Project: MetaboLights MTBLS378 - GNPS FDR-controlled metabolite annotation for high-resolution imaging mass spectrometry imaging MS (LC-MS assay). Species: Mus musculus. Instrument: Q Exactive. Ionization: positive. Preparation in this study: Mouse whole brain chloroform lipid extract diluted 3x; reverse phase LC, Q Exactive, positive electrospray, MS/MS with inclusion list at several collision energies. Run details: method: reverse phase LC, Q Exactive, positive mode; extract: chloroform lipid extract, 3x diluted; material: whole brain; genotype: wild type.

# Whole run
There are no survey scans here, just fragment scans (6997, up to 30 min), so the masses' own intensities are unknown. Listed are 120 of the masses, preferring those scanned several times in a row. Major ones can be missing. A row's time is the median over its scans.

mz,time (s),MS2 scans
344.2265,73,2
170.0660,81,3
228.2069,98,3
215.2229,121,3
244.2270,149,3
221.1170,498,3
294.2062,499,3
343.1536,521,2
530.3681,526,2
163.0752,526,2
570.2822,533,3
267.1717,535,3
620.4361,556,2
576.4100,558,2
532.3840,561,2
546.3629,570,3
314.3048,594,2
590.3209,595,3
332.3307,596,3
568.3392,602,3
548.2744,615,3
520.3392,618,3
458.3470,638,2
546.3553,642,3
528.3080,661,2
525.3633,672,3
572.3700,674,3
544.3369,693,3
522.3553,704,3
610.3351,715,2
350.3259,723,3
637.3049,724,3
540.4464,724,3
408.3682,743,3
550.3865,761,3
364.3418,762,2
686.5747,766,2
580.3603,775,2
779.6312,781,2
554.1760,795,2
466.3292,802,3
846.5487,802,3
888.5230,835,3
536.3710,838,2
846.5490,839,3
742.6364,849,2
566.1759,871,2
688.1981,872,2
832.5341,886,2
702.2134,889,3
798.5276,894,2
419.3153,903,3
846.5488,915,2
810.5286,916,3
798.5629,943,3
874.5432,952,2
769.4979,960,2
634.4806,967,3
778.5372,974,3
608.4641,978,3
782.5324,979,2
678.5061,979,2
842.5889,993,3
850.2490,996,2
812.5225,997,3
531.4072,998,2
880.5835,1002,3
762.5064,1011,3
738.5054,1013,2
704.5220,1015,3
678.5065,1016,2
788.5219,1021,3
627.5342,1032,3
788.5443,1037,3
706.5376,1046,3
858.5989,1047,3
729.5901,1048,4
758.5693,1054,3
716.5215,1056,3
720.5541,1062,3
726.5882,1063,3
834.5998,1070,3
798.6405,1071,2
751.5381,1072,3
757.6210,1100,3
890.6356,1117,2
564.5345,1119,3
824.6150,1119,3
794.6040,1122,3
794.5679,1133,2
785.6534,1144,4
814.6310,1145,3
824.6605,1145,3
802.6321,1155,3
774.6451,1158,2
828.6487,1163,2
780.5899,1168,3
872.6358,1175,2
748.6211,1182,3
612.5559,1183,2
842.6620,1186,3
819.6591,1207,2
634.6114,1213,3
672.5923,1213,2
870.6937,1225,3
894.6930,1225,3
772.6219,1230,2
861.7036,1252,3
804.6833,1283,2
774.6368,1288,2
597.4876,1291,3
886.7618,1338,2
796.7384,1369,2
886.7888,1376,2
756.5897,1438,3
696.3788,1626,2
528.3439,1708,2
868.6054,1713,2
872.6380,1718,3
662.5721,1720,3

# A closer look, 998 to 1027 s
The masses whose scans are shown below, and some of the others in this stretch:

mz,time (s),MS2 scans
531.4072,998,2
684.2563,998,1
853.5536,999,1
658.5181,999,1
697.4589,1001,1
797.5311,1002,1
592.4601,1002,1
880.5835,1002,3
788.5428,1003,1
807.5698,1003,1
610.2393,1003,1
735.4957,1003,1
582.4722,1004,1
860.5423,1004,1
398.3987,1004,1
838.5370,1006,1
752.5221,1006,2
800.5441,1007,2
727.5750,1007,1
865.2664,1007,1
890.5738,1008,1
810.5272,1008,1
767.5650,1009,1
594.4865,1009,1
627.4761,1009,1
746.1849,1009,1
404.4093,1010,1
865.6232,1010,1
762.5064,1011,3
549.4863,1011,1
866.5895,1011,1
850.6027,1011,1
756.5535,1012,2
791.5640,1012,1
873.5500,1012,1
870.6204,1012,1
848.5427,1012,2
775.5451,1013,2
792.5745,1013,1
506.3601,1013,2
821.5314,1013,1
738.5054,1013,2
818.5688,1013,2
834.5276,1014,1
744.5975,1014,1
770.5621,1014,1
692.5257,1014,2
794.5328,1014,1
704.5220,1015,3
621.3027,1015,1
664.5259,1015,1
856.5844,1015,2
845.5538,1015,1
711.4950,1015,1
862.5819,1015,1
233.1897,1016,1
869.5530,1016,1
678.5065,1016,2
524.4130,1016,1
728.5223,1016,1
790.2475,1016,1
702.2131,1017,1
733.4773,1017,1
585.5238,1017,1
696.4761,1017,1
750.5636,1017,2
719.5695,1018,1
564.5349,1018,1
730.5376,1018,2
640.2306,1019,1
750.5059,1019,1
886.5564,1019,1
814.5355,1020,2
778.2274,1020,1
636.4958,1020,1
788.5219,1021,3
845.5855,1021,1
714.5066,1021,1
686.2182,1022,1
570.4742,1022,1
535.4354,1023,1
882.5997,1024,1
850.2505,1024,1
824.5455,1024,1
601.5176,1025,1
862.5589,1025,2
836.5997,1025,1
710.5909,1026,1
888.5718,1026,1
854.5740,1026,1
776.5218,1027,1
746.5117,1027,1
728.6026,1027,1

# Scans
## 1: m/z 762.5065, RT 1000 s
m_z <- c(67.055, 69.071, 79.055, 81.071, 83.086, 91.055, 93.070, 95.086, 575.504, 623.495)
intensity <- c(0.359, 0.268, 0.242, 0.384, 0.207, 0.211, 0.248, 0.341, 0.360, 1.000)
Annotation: Ion formula probably C43H73NO8P+.
Peak formulas, by exact mass: 67.055: C5H7+; 69.071: C5H9+; 79.055: C6H7+; 81.071: C6H9+; 83.086: C6H11+; 91.055: C7H7+; 93.070: C7H9+; 95.086: C7H11+; 575.504: C37H67O4+ loss of C6H6NO4P

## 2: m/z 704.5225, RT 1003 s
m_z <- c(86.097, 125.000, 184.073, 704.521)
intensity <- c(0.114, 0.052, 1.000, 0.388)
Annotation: Fragments are those of a phosphatidylcholine. Mass fits PC 30:1, C38H74NO8P, as [M+H]+. Only the total of carbons and double bonds is known.
Peak formulas, by exact mass: 86.097: C5H12N+; 125.000: C2H6O4P+; 704.521: C38H75NO8P+ (precursor)

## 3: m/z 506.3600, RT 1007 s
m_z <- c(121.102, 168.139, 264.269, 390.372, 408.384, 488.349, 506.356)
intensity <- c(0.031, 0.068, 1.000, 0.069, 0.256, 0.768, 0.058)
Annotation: Likely the lipid CerP 26:1;O2 (C26H52NO6P, [M+H]+).
Peak formulas, by exact mass: 168.139: C10H18NO+; 264.269: C18H34N+; 408.384: C26H50NO2+ loss of H3PO4

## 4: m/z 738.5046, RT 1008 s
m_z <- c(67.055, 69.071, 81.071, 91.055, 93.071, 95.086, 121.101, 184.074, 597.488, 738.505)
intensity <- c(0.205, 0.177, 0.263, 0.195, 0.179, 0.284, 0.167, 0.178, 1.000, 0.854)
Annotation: Formula only (level 4): ion C41H73NO8P+; adduct uncertain.
Peak formulas, by exact mass: 67.055: C5H7+; 69.071: C5H9+; 81.071: C6H9+; 91.055: C7H7+; 93.071: C7H9+; 95.086: C7H11+; 121.101: C9H13+; 738.505: C41H73NO8P+ (precursor)

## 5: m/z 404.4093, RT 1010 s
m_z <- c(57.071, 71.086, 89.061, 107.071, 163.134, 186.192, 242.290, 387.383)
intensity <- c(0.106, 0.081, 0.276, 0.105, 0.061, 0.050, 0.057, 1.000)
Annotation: Ion formula probably C24H54NO3+.
Ranked candidates for C24H50O3 [M+NH4]+: 1-(2-hydroperoxyethoxy)docosane, CCCCCCCCCCCCCCCCCCCCCCOCCOO, p=0.13; 1-[2-(2-decoxyethoxy)ethoxy]decane, CCCCCCCCCCOCCOCCOCCCCCCCCCC, p=0.06; 1-[2-(2-octoxyethoxy)ethoxy]dodecane, CCCCCCCCCCCCOCCOCCOCCCCCCCC, p=0.03; 1-[2-(2-heptoxyethoxy)ethoxy]tridecane, CCCCCCCCCCCCCOCCOCCOCCCCCCC, p=0.03; something else, p=0.75
Peak formulas, by exact mass: 57.071: C4H9+; 71.086: C5H11+; 107.071: C4H11O3+; 163.134: C8H19O3+; 387.383: C24H51O3+ loss of NH3

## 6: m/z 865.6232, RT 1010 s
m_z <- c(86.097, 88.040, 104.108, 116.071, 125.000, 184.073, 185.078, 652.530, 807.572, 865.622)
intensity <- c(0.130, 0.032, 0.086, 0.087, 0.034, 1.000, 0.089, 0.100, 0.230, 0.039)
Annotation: By mass alone: 116.071 C5H10NO2+, 104.108 C5H14NO+, 86.097 C5H12N+.

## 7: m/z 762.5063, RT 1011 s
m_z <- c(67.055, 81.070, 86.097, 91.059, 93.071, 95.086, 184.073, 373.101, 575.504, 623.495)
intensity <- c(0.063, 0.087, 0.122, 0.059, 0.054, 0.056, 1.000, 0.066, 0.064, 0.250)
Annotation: Ion formula probably C43H73NO8P+. Likely class: Glycerophospholipids.
Peak formulas, by exact mass: 67.055: C5H7+; 81.070: C6H9+; 86.097: C5H12N+; 93.071: C7H9+; 95.086: C7H11+; 575.504: C37H67O4+ loss of C6H6NO4P

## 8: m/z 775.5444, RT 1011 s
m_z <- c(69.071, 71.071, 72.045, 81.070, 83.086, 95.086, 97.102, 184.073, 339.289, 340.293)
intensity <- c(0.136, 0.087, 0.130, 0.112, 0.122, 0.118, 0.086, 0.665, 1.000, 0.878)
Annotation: By mass alone: 97.102 C7H13+, 95.086 C7H11+, 83.086 C6H11+, 81.070 C6H9+, 72.045 C3H6NO+, 69.071 C5H9+.

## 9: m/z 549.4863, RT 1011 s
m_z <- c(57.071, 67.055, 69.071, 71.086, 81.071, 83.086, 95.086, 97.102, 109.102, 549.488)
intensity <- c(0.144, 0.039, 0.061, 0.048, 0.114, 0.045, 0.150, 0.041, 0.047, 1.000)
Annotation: Likely formula C35H66O5 ([M+H-H2O]+, ion C35H65O4+). Likely class: Glycerolipids.
Peak formulas, by exact mass: 57.071: C4H9+; 67.055: C5H7+; 69.071: C5H9+; 71.086: C5H11+; 81.071: C6H9+; 83.086: C6H11+; 95.086: C7H11+; 97.102: C7H13+; 109.102: C8H13+; 549.488: C35H65O4+ (precursor)

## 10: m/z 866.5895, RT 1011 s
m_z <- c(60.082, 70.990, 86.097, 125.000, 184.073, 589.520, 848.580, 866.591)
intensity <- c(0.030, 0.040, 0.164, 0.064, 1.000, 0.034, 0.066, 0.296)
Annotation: A weak lead: PC 40:6;O2, C48H84NO10P, [M+H]+.
Peak formulas, by exact mass: 86.097: C5H12N+; 125.000: C2H6O4P+; 848.580: C48H83NO9P+ loss of H2O; 866.591: C48H85NO10P+ (precursor)

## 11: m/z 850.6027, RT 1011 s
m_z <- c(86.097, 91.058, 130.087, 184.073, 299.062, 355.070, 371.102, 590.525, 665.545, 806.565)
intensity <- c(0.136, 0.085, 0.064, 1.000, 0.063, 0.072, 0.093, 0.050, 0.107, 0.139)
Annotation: By mass alone: 130.087 C6H12NO2+, 86.097 C5H12N+.

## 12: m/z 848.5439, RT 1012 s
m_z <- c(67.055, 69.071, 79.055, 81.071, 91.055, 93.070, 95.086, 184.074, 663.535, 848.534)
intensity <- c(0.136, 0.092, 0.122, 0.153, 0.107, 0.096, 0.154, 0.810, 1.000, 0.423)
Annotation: Lipid: PS 41:7 (C47H78NO10P, [M+H]+).
Peak formulas, by exact mass: 67.055: C5H7+; 69.071: C5H9+; 79.055: C6H7+; 81.071: C6H9+; 91.055: C7H7+; 93.070: C7H9+; 95.086: C7H11+

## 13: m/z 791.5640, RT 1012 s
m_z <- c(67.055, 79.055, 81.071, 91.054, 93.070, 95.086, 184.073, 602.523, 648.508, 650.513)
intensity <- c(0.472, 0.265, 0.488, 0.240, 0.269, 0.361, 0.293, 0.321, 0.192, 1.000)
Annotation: By mass alone: 95.086 C7H11+, 93.070 C7H9+, 91.054 C7H7+, 81.071 C6H9+, 79.055 C6H7+, 67.055 C5H7+. Often a marker: 91.054 (benzyl or tropylium); isomers are possible.

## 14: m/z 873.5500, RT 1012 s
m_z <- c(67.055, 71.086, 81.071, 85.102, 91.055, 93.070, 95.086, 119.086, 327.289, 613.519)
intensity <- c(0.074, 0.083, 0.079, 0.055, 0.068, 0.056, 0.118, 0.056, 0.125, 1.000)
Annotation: Likely the lipid PI 37:4 (C46H81O13P, [M+H]+).
Peak formulas, by exact mass: 67.055: C5H7+; 71.086: C5H11+; 81.071: C6H9+; 85.102: C6H13+; 91.055: C7H7+; 93.070: C7H9+; 95.086: C7H11+; 119.086: C9H11+; 613.519: C40H69O4+

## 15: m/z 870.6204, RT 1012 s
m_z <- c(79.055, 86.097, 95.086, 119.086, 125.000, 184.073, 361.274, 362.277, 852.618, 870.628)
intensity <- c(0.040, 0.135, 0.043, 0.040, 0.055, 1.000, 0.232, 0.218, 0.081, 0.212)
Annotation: Likely formula C48H88NO10P ([M+H]+, ion C48H89NO10P+). Likely class: Glycerophospholipids.
Peak formulas, by exact mass: 86.097: C5H12N+; 95.086: C7H11+; 119.086: C9H11+; 125.000: C2H6O4P+; 361.274: C23H37O3+; 852.618: C48H87NO9P+ loss of H2O; 870.628: C48H89NO10P+ (precursor)

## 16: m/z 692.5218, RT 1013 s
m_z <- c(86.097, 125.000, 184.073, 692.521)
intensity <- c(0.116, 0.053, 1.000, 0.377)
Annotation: Lipid: PC 29:0 (C37H74NO8P, [M+H]+).
Peak formulas, by exact mass: 86.097: C5H12N+; 125.000: C2H6O4P+; 692.521: C37H75NO8P+ (precursor)

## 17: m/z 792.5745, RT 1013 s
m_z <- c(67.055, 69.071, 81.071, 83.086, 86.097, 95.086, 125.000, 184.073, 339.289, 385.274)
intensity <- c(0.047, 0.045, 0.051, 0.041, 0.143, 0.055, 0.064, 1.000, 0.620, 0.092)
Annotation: Composition C42H83NO10P+; not identified further. Likely class: Glycerophospholipids.
Peak formulas, by exact mass: 67.055: C5H7+; 69.071: C5H9+; 81.071: C6H9+; 83.086: C6H11+; 95.086: C7H11+; 125.000: C2H6O4P+; 339.289: C21H39O3+; 385.274: C18H42O6P+

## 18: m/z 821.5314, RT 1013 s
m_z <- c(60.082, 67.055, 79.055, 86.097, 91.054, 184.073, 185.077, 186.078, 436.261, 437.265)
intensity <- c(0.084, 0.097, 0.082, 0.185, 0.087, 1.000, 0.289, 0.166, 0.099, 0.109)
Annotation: By mass alone: 91.054 C7H7+, 86.097 C5H12N+, 79.055 C6H7+, 67.055 C5H7+, 60.082 C3H10N+.

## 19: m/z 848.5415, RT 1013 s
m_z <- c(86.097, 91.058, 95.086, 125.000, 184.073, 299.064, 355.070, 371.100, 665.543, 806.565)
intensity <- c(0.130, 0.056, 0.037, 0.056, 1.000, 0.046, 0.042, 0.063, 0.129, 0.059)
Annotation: A weak lead: PS 41:7, C47H78NO10P, [M+H]+.
Peak formulas, by exact mass: 86.097: C5H12N+; 125.000: C2H6O4P+

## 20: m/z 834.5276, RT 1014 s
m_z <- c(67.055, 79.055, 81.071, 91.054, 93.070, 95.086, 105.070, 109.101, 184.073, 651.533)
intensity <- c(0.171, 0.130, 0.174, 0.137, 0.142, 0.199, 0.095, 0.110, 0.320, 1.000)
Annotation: By mass alone: 109.101 C8H13+, 105.070 C8H9+, 95.086 C7H11+, 93.070 C7H9+, 91.054 C7H7+, 81.071 C6H9+, 79.055 C6H7+, 67.055 C5H7+.

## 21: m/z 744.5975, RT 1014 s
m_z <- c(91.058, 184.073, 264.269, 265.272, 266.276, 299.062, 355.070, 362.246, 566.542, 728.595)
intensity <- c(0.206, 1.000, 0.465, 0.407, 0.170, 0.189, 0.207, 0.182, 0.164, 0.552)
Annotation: Unassigned.

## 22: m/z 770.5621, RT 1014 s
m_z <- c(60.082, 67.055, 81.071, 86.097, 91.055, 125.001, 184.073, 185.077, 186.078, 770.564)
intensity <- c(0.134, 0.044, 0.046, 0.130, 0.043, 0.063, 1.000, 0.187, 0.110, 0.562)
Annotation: By mass alone: 86.097 C5H12N+, 60.082 C3H10N+.

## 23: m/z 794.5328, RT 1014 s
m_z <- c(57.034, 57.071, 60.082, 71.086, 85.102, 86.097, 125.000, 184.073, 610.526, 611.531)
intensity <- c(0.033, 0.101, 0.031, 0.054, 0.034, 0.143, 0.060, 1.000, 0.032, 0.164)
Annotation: Likely the lipid PC 36:6;O (C44H76NO9P, [M+H]+).
Peak formulas, by exact mass: 57.071: C4H9+; 71.086: C5H11+; 86.097: C5H12N+; 125.000: C2H6O4P+; 611.531: C40H69NO3+•

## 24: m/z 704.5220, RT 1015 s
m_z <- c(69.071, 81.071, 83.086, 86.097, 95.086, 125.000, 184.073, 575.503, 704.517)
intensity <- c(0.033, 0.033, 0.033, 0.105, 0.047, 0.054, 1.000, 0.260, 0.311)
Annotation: Fragments are those of a phosphatidylcholine. Mass fits PC 30:1, C38H74NO8P, as [M+H]+.
Peak formulas, by exact mass: 86.097: C5H12N+; 95.086: C7H11+; 125.000: C2H6O4P+; 575.503: C37H67O4+; 704.517: C38H75NO8P+ (precursor)

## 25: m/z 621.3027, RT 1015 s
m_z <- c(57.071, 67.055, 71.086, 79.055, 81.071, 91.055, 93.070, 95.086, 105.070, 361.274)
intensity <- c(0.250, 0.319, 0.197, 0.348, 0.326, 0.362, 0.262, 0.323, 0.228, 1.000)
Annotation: Composition C29H50O12P+; not identified further. Likely class: Glycerophospholipids.
Peak formulas, by exact mass: 57.071: C4H9+; 67.055: C5H7+; 71.086: C5H11+; 79.055: C6H7+; 81.071: C6H9+; 91.055: C7H7+; 93.070: C7H9+; 95.086: C7H11+; 105.070: C8H9+

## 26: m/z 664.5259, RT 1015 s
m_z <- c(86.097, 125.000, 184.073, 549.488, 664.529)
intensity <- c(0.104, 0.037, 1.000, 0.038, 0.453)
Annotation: Level 3: PC O-28:0 | C36H74NO7P | [M+H]+.
Peak formulas, by exact mass: 86.097: C5H12N+; 664.529: C36H75NO7P+ (precursor)

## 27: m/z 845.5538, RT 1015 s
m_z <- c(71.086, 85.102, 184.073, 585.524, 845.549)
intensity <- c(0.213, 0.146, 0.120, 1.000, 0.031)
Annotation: By mass alone: 85.102 C6H13+, 71.086 C5H11+.

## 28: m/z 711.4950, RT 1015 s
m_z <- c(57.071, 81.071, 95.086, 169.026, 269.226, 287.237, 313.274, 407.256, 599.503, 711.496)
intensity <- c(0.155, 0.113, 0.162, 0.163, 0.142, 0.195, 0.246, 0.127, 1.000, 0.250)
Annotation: Likely formula C40H71O8P ([M+H]+, ion C40H72O8P+). Likely class: Glycerophospholipids.
Ranked candidates for C40H71O8P [M+H]+: CCCCCC=CCC=CCC=CCC=CCCCC(=O)OC(COC(=O)CCCCCCCCCCCCCCC)COP(=O)(O)OC (in silico), p=0.15; CCCCCC=CCC=CCCCCCCCC(=O)OCC(COP(=O)(O)OC)OC(=O)CCCCCCCC=CCC=CCCCCC, p=0.04; CCCCCC=CCC=CCC=CCC=CCCCC(=O)OCC(COP(=O)(O)OC)OC(=O)CCCCCCCCCCCCCCC (in silico), p=0.03; something else, p=0.78
Peak formulas, by exact mass: 57.071: C4H9+; 81.071: C6H9+; 95.086: C7H11+; 169.026: C4H10O5P+; 269.226: C20H29+; 407.256: C20H40O6P+; 599.503: C39H67O4+ loss of CH5O4P; 711.496: C40H72O8P+ (precursor)

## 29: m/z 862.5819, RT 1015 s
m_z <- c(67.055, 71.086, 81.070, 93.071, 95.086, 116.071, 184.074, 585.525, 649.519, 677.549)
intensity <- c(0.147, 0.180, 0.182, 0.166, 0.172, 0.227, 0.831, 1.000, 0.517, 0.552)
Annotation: By mass alone: 116.071 C5H10NO2+, 95.086 C7H11+, 93.071 C7H9+, 81.070 C6H9+, 71.086 C5H11+.

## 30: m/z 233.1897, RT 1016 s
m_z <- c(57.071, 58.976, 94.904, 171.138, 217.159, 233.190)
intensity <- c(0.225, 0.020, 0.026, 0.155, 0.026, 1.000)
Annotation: Composition C16H25O+; not identified further.
Peak formulas, by exact mass: 57.071: C4H9+ loss of C12H16O; 217.159: C15H21O+ loss of CH4; 233.190: C16H25O+ (precursor)

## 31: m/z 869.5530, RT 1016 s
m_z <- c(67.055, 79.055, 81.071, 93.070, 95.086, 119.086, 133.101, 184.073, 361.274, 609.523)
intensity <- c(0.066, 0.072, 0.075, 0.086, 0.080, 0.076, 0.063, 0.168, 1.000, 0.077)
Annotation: Composition C47H82O12P+; not identified further.

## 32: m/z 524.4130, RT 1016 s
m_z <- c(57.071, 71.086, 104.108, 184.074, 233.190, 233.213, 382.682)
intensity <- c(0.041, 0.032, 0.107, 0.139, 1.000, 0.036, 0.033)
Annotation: Ranked ion formulas (unconfirmed): C31H58NO3S+, score 0.72. Top candidate: [M+H]+ of C31H57NO3S. If C31H58NO3S+: fragments: 233.190 C16H25O+, 104.108 C5H14NO+, 57.071 C4H9+.

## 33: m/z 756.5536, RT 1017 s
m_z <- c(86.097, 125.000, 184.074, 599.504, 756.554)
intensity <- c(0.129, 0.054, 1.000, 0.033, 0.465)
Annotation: Lipid: PC 34:3 (C42H78NO8P, [M+H]+). Sum composition; the individual chains are not resolved.
Peak formulas, by exact mass: 86.097: C5H12N+; 125.000: C2H6O4P+; 756.554: C42H79NO8P+ (precursor)

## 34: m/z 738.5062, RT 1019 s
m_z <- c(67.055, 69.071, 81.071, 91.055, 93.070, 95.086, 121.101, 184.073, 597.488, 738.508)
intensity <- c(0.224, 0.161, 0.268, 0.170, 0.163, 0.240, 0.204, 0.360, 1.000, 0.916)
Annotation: Composition C41H73NO8P+; not identified further. Likely class: Glycerophospholipids.
Peak formulas, by exact mass: 67.055: C5H7+; 69.071: C5H9+; 81.071: C6H9+; 91.055: C7H7+; 93.070: C7H9+; 95.086: C7H11+; 121.101: C9H13+; 738.508: C41H73NO8P+ (precursor)

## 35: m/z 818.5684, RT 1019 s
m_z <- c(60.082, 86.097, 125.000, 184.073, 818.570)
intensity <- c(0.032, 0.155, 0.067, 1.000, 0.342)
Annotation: Composition C47H81NO8P+; not identified further. Likely class: Glycerophospholipids.
Peak formulas, by exact mass: 86.097: C5H12N+; 125.000: C2H6O4P+; 818.570: C47H81NO8P+ (precursor)

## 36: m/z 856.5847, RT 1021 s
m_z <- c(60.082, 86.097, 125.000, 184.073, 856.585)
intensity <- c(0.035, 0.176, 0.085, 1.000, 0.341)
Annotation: Fragments are those of a phosphatidylcholine. Mass fits PC 42:9, C50H82NO8P, as [M+H]+. Only the total of carbons and double bonds is known.
Peak formulas, by exact mass: 86.097: C5H12N+; 125.000: C2H6O4P+; 856.585: C50H83NO8P+ (precursor)

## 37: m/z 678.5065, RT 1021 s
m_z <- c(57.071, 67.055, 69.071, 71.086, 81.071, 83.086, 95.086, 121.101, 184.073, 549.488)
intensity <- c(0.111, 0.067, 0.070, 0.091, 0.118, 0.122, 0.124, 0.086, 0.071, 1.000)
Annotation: Tentatively CCCCCCC=CCCCCCCCC(=O)OC(COC(=O)CCCCCCCCCCCCCCC)COP(=O)(O)OC or a related isomer (C36H69O8P, [M+NH4]+). Likely class: Glycerophospholipids.
Peak formulas, by exact mass: 57.071: C4H9+; 67.055: C5H7+; 69.071: C5H9+; 71.086: C5H11+; 81.071: C6H9+; 83.086: C6H11+; 95.086: C7H11+; 121.101: C9H13+; 549.488: C35H65O4+

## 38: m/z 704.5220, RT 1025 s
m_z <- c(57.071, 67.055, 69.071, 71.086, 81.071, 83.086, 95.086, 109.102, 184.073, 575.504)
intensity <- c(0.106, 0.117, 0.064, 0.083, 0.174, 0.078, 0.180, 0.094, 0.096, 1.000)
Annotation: Composition C38H75NO8P+; not identified further. Likely class: Glycerophospholipids.
Peak formulas, by exact mass: 57.071: C4H9+; 67.055: C5H7+; 69.071: C5H9+; 71.086: C5H11+; 81.071: C6H9+; 83.086: C6H11+; 95.086: C7H11+; 109.102: C8H13+; 575.504: C37H67O4+

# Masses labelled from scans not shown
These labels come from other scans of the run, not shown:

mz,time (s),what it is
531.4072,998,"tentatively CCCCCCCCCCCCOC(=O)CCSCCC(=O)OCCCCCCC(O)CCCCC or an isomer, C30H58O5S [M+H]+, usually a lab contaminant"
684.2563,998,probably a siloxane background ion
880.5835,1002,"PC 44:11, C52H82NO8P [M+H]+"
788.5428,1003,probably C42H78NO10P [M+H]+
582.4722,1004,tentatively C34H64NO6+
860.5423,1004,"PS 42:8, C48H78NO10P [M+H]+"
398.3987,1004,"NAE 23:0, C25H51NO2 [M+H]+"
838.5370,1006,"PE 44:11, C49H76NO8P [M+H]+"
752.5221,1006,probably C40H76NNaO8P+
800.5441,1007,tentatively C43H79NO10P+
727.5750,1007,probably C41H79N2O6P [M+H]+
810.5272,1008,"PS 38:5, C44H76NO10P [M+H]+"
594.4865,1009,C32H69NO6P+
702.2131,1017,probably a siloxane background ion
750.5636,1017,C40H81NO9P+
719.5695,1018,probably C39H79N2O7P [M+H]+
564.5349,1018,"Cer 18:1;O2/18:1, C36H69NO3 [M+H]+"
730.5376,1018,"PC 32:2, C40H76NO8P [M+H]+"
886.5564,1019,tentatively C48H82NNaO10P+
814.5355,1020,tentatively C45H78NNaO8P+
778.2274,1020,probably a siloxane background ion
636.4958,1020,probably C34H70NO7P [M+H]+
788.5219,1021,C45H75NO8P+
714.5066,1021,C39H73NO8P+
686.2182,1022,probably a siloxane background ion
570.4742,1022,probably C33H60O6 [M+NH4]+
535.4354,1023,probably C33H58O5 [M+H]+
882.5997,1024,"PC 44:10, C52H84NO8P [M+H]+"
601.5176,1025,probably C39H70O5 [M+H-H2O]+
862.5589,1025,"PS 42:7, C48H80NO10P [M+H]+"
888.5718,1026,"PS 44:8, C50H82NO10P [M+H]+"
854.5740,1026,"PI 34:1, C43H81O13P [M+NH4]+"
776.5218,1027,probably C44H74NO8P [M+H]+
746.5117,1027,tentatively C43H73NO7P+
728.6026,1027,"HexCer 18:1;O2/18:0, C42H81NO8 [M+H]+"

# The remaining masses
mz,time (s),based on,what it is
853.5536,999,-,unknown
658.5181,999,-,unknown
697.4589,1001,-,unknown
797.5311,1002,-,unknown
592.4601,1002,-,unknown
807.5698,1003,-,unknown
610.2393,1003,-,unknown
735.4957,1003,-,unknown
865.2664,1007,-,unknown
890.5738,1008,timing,probably [M+NH4]+ of the molecule that gives 873.5500 (likely PI 37:4)
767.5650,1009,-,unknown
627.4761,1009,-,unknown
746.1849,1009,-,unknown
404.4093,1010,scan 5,tentatively C24H54NO3+
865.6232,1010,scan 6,unknown
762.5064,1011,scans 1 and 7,tentatively C43H73NO8P+
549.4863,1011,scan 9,probably C35H66O5 [M+H-H2O]+
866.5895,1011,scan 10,"tentatively PC 40:6;O2, C48H84NO10P [M+H]+"
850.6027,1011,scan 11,unknown
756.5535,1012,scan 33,"PC 34:3, C42H78NO8P [M+H]+"
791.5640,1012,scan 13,unknown
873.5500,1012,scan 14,"likely PI 37:4, C46H81O13P [M+H]+"
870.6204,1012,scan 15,probably C48H88NO10P [M+H]+
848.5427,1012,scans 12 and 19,"PS 41:7, C47H78NO10P [M+H]+"
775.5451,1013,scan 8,unknown
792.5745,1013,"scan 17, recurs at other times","C42H83NO10P+ (perhaps background, or a peak's tail)"
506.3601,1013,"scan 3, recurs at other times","likely CerP 26:1;O2, C26H52NO6P [M+H]+, often an added standard (perhaps background, or a peak's tail)"
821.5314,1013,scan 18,unknown
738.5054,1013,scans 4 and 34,C41H73NO8P+
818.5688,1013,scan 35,C47H81NO8P+
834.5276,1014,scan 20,unknown
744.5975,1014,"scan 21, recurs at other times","unknown (perhaps background, or a peak's tail)"
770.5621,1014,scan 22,unknown
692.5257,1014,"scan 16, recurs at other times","PC 29:0, C37H74NO8P [M+H]+ (perhaps background, or a peak's tail)"
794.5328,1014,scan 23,"likely PC 36:6;O, C44H76NO9P [M+H]+"
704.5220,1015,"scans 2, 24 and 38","PC 30:1, C38H74NO8P [M+H]+"
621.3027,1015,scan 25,C29H50O12P+
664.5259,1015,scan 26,"PC O-28:0, C36H74NO7P [M+H]+"
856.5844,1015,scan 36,"PC 42:9, C50H82NO8P [M+H]+"
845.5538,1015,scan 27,unknown
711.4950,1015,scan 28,probably C40H71O8P [M+H]+
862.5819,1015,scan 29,unknown
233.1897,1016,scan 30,C16H25O+
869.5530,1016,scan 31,probably C47H82O12P+
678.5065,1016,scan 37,"tentatively CCCCCCC=CCCCCCCCC(=O)OC(COC(=O)CCCCCCCCCCCCCCC)COP(=O)(O)OC or an isomer, C36H69O8P [M+NH4]+"
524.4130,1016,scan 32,unknown
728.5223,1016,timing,probably [M+NH4]+ of the molecule that gives 711.4950 (C40H71O8P)
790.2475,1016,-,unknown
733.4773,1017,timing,probably [M+Na]+ of the molecule that gives 711.4950 (C40H71O8P)
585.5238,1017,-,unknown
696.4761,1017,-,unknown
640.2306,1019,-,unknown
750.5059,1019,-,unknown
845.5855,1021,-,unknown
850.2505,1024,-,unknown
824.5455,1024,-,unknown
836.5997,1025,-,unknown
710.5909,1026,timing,probably [M+H-H2O]+ of the molecule that gives 728.6026 (HexCer 18:1;O2/18:0)

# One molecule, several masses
- At 1012 s, 2 masses probably come from one molecule, likely PI 37:4 (C46H81O13P): 873.5500 [M+H]+ and 890.5738 [M+NH4]+.
- At 1015 s, 3 masses probably come from one molecule, C40H71O8P: 711.4950 [M+H]+, 733.4773 [M+Na]+ and 728.5223 [M+NH4]+.
- At 1027 s, 2 masses probably come from one molecule, HexCer 18:1;O2/18:0 (C42H81NO8): 728.6026 [M+H]+ and 710.5909 [M+H-H2O]+.